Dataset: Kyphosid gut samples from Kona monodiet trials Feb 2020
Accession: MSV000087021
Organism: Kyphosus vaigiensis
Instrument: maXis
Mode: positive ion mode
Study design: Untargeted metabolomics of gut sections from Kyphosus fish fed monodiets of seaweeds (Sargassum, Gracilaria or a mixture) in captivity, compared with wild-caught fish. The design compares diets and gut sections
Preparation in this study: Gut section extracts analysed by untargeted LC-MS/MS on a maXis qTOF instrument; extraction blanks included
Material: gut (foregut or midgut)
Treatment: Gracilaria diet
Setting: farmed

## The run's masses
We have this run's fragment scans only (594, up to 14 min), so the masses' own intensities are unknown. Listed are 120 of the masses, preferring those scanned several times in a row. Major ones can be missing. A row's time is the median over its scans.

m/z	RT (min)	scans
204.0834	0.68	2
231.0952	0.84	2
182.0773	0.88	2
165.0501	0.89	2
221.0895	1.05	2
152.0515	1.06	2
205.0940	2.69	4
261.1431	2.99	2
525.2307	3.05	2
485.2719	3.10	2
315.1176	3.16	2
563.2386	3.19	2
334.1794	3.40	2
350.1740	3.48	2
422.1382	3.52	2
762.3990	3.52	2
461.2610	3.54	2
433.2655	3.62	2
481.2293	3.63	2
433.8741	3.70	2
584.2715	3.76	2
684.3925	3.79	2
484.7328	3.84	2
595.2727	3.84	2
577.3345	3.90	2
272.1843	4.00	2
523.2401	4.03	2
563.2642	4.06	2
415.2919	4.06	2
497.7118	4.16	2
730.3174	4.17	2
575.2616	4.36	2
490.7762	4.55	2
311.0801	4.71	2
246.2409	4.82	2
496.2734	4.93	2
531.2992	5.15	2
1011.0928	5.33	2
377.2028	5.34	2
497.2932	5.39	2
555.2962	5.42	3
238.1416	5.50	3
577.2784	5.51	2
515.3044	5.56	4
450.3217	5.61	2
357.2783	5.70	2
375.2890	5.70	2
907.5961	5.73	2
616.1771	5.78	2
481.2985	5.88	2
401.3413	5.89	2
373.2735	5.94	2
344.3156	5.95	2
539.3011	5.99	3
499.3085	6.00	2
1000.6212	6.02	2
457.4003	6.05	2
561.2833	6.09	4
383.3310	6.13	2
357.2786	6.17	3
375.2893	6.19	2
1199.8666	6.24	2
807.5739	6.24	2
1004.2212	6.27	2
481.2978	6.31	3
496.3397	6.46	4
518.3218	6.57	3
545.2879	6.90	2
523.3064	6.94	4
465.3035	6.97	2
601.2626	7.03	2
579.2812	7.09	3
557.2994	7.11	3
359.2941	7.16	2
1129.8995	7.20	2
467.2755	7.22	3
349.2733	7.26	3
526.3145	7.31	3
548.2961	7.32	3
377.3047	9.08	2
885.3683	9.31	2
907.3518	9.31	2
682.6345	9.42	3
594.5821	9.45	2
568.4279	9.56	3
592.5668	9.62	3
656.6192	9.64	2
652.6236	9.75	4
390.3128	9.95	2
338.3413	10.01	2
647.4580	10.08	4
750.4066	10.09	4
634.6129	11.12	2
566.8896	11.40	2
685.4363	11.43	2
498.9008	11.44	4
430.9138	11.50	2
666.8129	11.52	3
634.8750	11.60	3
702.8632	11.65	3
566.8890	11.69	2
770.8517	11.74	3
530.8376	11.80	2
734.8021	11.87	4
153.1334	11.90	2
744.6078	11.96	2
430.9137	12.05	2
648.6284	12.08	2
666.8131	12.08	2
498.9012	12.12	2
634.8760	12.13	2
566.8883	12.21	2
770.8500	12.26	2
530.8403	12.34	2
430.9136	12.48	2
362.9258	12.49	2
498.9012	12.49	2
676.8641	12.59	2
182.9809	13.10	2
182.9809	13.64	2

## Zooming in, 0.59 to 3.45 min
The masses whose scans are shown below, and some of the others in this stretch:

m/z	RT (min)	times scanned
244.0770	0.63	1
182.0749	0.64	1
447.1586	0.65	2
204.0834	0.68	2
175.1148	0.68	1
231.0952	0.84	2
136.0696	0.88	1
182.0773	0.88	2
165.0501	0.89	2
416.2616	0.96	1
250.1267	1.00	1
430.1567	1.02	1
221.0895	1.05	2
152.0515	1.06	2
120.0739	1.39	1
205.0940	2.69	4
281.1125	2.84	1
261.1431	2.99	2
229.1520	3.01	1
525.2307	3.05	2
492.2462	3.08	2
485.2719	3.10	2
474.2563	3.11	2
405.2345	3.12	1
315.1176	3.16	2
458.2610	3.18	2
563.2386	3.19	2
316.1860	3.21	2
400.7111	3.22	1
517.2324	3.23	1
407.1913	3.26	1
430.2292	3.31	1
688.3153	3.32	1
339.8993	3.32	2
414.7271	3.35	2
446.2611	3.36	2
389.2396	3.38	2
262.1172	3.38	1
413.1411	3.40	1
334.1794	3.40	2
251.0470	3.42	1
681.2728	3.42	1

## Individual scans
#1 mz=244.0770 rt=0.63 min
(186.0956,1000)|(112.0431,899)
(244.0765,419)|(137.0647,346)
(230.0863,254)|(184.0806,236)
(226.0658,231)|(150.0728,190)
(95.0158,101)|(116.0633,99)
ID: Neutral losses: H2O to 226.0658. No formula scored well. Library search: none.

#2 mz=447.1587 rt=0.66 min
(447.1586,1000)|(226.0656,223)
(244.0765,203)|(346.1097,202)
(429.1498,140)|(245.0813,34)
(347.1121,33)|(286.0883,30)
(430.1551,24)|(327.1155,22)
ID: Composition C16H28N2NaO11+; not identified further.

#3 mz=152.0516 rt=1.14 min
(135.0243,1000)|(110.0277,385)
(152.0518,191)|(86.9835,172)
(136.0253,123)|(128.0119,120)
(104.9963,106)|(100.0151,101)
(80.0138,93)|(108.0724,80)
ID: Neutral losses: NH3 to 135.0243. No formula scored well. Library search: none.

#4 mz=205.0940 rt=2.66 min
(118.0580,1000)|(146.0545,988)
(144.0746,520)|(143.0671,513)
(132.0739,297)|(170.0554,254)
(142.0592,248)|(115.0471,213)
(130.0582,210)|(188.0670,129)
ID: Neutral losses: NH3 to 188.0670. No formula scored well. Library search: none.

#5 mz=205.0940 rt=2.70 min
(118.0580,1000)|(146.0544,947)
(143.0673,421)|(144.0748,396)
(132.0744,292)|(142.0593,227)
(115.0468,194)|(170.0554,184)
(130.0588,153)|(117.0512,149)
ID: No formula scored well. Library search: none.

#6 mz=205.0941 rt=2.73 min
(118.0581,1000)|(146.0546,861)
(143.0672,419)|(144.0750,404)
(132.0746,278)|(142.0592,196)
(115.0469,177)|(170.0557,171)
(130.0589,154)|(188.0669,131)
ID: Neutral losses: NH3 to 188.0669. No formula scored well. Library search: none.

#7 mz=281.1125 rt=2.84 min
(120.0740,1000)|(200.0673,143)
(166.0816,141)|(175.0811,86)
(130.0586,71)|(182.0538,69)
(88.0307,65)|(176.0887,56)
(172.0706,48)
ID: Composition C13H17N2O5+; not identified further. A better scan would help confirm this. Much of the strong signal is not assigned to this ion.

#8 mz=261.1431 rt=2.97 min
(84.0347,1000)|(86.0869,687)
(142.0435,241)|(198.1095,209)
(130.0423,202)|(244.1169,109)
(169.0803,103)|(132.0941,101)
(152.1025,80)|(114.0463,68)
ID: Ion formula probably C11H21N2O5+. A better scan would help confirm this. Much of the strong signal is not assigned to this ion.

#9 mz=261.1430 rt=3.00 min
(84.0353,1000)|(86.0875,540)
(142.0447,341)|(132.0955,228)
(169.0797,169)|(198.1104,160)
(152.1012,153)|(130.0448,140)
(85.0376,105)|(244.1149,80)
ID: Ion formula probably C11H21N2O5+. A better scan would help confirm this. Much of the strong signal is not assigned to this ion.

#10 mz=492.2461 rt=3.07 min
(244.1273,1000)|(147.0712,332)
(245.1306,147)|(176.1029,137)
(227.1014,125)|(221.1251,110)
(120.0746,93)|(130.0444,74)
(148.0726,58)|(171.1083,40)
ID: Ion formula probably C23H34N5O7+. A better scan would help confirm this.

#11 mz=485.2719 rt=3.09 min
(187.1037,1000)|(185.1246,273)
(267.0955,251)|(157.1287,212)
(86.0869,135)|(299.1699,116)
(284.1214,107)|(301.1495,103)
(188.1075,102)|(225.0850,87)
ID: C21H37N6O7+; most likely C21H36N6O7 as [M+H]+. No structure assigned.

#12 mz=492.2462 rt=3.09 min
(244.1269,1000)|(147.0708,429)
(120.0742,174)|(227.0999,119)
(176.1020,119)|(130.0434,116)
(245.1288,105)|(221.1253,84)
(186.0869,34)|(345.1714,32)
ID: Ion formula probably C23H34N5O7+. A better scan would help confirm this.

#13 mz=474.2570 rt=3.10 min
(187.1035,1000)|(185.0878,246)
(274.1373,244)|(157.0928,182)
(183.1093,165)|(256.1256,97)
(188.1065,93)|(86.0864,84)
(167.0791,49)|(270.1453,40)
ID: C20H36N5O8+; most likely C20H35N5O8 as [M+H]+. No structure assigned.

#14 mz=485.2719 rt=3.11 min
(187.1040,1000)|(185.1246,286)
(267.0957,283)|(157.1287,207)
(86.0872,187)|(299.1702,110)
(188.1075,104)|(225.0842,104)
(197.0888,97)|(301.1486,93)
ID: C21H37N6O7+; most likely C21H36N6O7 as [M+H]+. No structure assigned.

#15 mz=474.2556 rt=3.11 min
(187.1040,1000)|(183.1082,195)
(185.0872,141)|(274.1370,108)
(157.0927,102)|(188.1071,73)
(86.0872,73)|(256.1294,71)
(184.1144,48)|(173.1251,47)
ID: C20H36N5O8+; most likely C20H35N5O8 as [M+H]+. No structure assigned.

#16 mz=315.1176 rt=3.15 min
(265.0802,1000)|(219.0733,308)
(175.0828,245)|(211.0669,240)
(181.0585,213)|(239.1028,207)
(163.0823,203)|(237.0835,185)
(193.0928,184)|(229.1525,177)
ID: Ion formula probably C13H19N2O7+. A better scan would help confirm this.

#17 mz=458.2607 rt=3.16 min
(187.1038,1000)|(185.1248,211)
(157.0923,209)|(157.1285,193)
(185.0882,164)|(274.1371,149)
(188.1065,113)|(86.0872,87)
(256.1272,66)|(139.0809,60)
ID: Composition C20H36N5O7+; not identified further. A better scan would help confirm this.

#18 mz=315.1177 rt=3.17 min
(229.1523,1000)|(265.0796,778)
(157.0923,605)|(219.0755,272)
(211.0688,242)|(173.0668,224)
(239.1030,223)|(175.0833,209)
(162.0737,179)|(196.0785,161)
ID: Ion formula probably C13H19N2O7+. A better scan would help confirm this.

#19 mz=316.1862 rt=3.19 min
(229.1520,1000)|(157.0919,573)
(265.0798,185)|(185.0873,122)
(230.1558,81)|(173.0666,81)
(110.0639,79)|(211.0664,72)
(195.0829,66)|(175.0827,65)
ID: Composition C14H26N3O5+; not identified further. A better scan would help confirm this. Much of the strong signal is not assigned to this ion.

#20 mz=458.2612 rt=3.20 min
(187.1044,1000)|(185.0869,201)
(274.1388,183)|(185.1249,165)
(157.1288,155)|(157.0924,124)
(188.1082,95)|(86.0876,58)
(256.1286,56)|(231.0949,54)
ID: Composition C20H36N5O7+; not identified further. A better scan would help confirm this.

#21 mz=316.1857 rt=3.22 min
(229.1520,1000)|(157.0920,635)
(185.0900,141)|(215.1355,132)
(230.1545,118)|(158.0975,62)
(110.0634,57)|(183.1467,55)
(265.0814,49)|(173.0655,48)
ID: Ion formula probably C14H26N3O5+. A better scan would help confirm this. Much of the strong signal is not assigned to this ion.

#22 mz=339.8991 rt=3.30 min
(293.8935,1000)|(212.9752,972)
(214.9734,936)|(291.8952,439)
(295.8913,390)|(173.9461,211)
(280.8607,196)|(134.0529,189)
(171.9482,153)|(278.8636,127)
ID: Likely inorganic or metal-containing ion. Confidence 0.80.

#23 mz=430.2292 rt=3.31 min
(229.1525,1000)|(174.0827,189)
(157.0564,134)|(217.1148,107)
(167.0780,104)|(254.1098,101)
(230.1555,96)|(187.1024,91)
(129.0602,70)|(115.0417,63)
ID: C18H32N5O7+; most likely C18H31N5O7 as [M+H]+. No structure assigned. Confidence 0.89.
Assigned peaks: 254.1098 C6H16N5O6+ (C12H16O lost)

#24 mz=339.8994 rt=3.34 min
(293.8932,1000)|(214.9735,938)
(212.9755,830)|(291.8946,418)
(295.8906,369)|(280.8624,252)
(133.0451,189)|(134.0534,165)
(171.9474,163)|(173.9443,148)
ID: Likely inorganic or metal-containing ion. Confidence 0.80.

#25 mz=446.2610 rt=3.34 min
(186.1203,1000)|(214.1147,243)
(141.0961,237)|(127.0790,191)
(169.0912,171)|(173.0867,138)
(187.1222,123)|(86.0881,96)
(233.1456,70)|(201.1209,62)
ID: Composition C19H36N5O7+; not identified further. A better scan would help confirm this.

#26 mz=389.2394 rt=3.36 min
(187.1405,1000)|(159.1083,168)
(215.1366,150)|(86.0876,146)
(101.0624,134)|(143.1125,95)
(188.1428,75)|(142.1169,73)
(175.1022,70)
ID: Composition C17H33N4O6+; not identified further. A better scan would help confirm this. Much of the strong signal is not assigned to this ion.

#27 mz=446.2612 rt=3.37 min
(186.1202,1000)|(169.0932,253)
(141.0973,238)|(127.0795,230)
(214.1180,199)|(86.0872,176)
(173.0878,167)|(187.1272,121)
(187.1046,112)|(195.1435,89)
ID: Composition C19H36N5O7+; not identified further. A better scan would help confirm this.

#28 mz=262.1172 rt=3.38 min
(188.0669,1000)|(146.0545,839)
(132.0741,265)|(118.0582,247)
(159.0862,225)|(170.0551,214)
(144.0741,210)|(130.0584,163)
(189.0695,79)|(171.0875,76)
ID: Ion formula probably C13H16N3O3+. A better scan would help confirm this. Much of the strong signal is not assigned to this ion.

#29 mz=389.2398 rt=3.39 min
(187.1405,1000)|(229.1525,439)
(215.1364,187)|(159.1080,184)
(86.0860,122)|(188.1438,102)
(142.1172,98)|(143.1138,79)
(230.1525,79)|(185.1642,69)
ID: Composition C17H33N4O6+; not identified further. A better scan would help confirm this. Much of the strong signal is not assigned to this ion.

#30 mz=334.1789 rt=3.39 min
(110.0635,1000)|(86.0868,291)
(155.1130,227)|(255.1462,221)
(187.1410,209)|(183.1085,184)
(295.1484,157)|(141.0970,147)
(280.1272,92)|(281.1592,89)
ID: Composition C14H28N3O4S+; not identified further. A better scan would help confirm this.

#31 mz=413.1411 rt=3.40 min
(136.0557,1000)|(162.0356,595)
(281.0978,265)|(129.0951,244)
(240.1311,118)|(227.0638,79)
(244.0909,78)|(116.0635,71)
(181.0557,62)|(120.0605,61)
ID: Composition C15H21N6O8+; not identified further. A better scan would help confirm this. Much of the strong signal is not assigned to this ion.

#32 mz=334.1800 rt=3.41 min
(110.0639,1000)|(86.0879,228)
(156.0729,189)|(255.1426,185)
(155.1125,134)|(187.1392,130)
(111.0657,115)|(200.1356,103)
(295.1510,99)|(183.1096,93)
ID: Composition C14H28N3O4S+; not identified further. A better scan would help confirm this.

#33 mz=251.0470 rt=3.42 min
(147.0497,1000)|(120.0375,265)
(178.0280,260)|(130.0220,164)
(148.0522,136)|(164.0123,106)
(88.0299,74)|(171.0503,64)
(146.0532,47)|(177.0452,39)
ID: Ion formula probably C11H11N2O3S+. A better scan would help confirm this. Much of the strong signal is not assigned to this ion.

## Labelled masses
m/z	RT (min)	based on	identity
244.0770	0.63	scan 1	unlabelled
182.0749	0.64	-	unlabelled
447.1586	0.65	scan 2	probably C16H28N2NaO11+
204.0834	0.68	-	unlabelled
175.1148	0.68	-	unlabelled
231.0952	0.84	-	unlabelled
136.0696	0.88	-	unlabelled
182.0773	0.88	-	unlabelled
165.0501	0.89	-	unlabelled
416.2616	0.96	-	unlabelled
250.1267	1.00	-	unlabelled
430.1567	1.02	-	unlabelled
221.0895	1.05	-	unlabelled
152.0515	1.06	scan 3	unlabelled
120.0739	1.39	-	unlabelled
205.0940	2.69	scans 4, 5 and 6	unlabelled
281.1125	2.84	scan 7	probably C13H17N2O5+ (the spectrum may be mixed)
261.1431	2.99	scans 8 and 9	tentatively C11H21N2O5+ (the spectrum may be mixed)
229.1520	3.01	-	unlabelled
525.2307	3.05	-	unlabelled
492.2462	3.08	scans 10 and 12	tentatively C23H34N5O7+
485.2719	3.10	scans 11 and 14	probably C21H36N6O7 [M+H]+
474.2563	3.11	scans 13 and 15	probably C20H35N5O8 [M+H]+
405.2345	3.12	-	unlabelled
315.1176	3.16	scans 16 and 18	tentatively C13H19N2O7+
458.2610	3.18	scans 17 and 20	probably C20H36N5O7+
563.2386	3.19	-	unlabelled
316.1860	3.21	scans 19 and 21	probably C14H26N3O5+ (the spectrum may be mixed)
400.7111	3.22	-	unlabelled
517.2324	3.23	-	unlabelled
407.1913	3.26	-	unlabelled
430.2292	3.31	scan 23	probably C18H31N5O7 [M+H]+
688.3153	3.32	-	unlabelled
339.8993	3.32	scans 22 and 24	probably an inorganic or metal-containing ion
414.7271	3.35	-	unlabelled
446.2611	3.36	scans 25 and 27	probably C19H36N5O7+
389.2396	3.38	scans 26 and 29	probably C17H33N4O6+ (the spectrum may be mixed)
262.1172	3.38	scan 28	tentatively C13H16N3O3+ (the spectrum may be mixed)
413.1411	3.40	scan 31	probably C15H21N6O8+ (the spectrum may be mixed)
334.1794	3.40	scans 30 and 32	probably C14H28N3O4S+
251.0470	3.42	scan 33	tentatively C11H11N2O3S+ (the spectrum may be mixed)
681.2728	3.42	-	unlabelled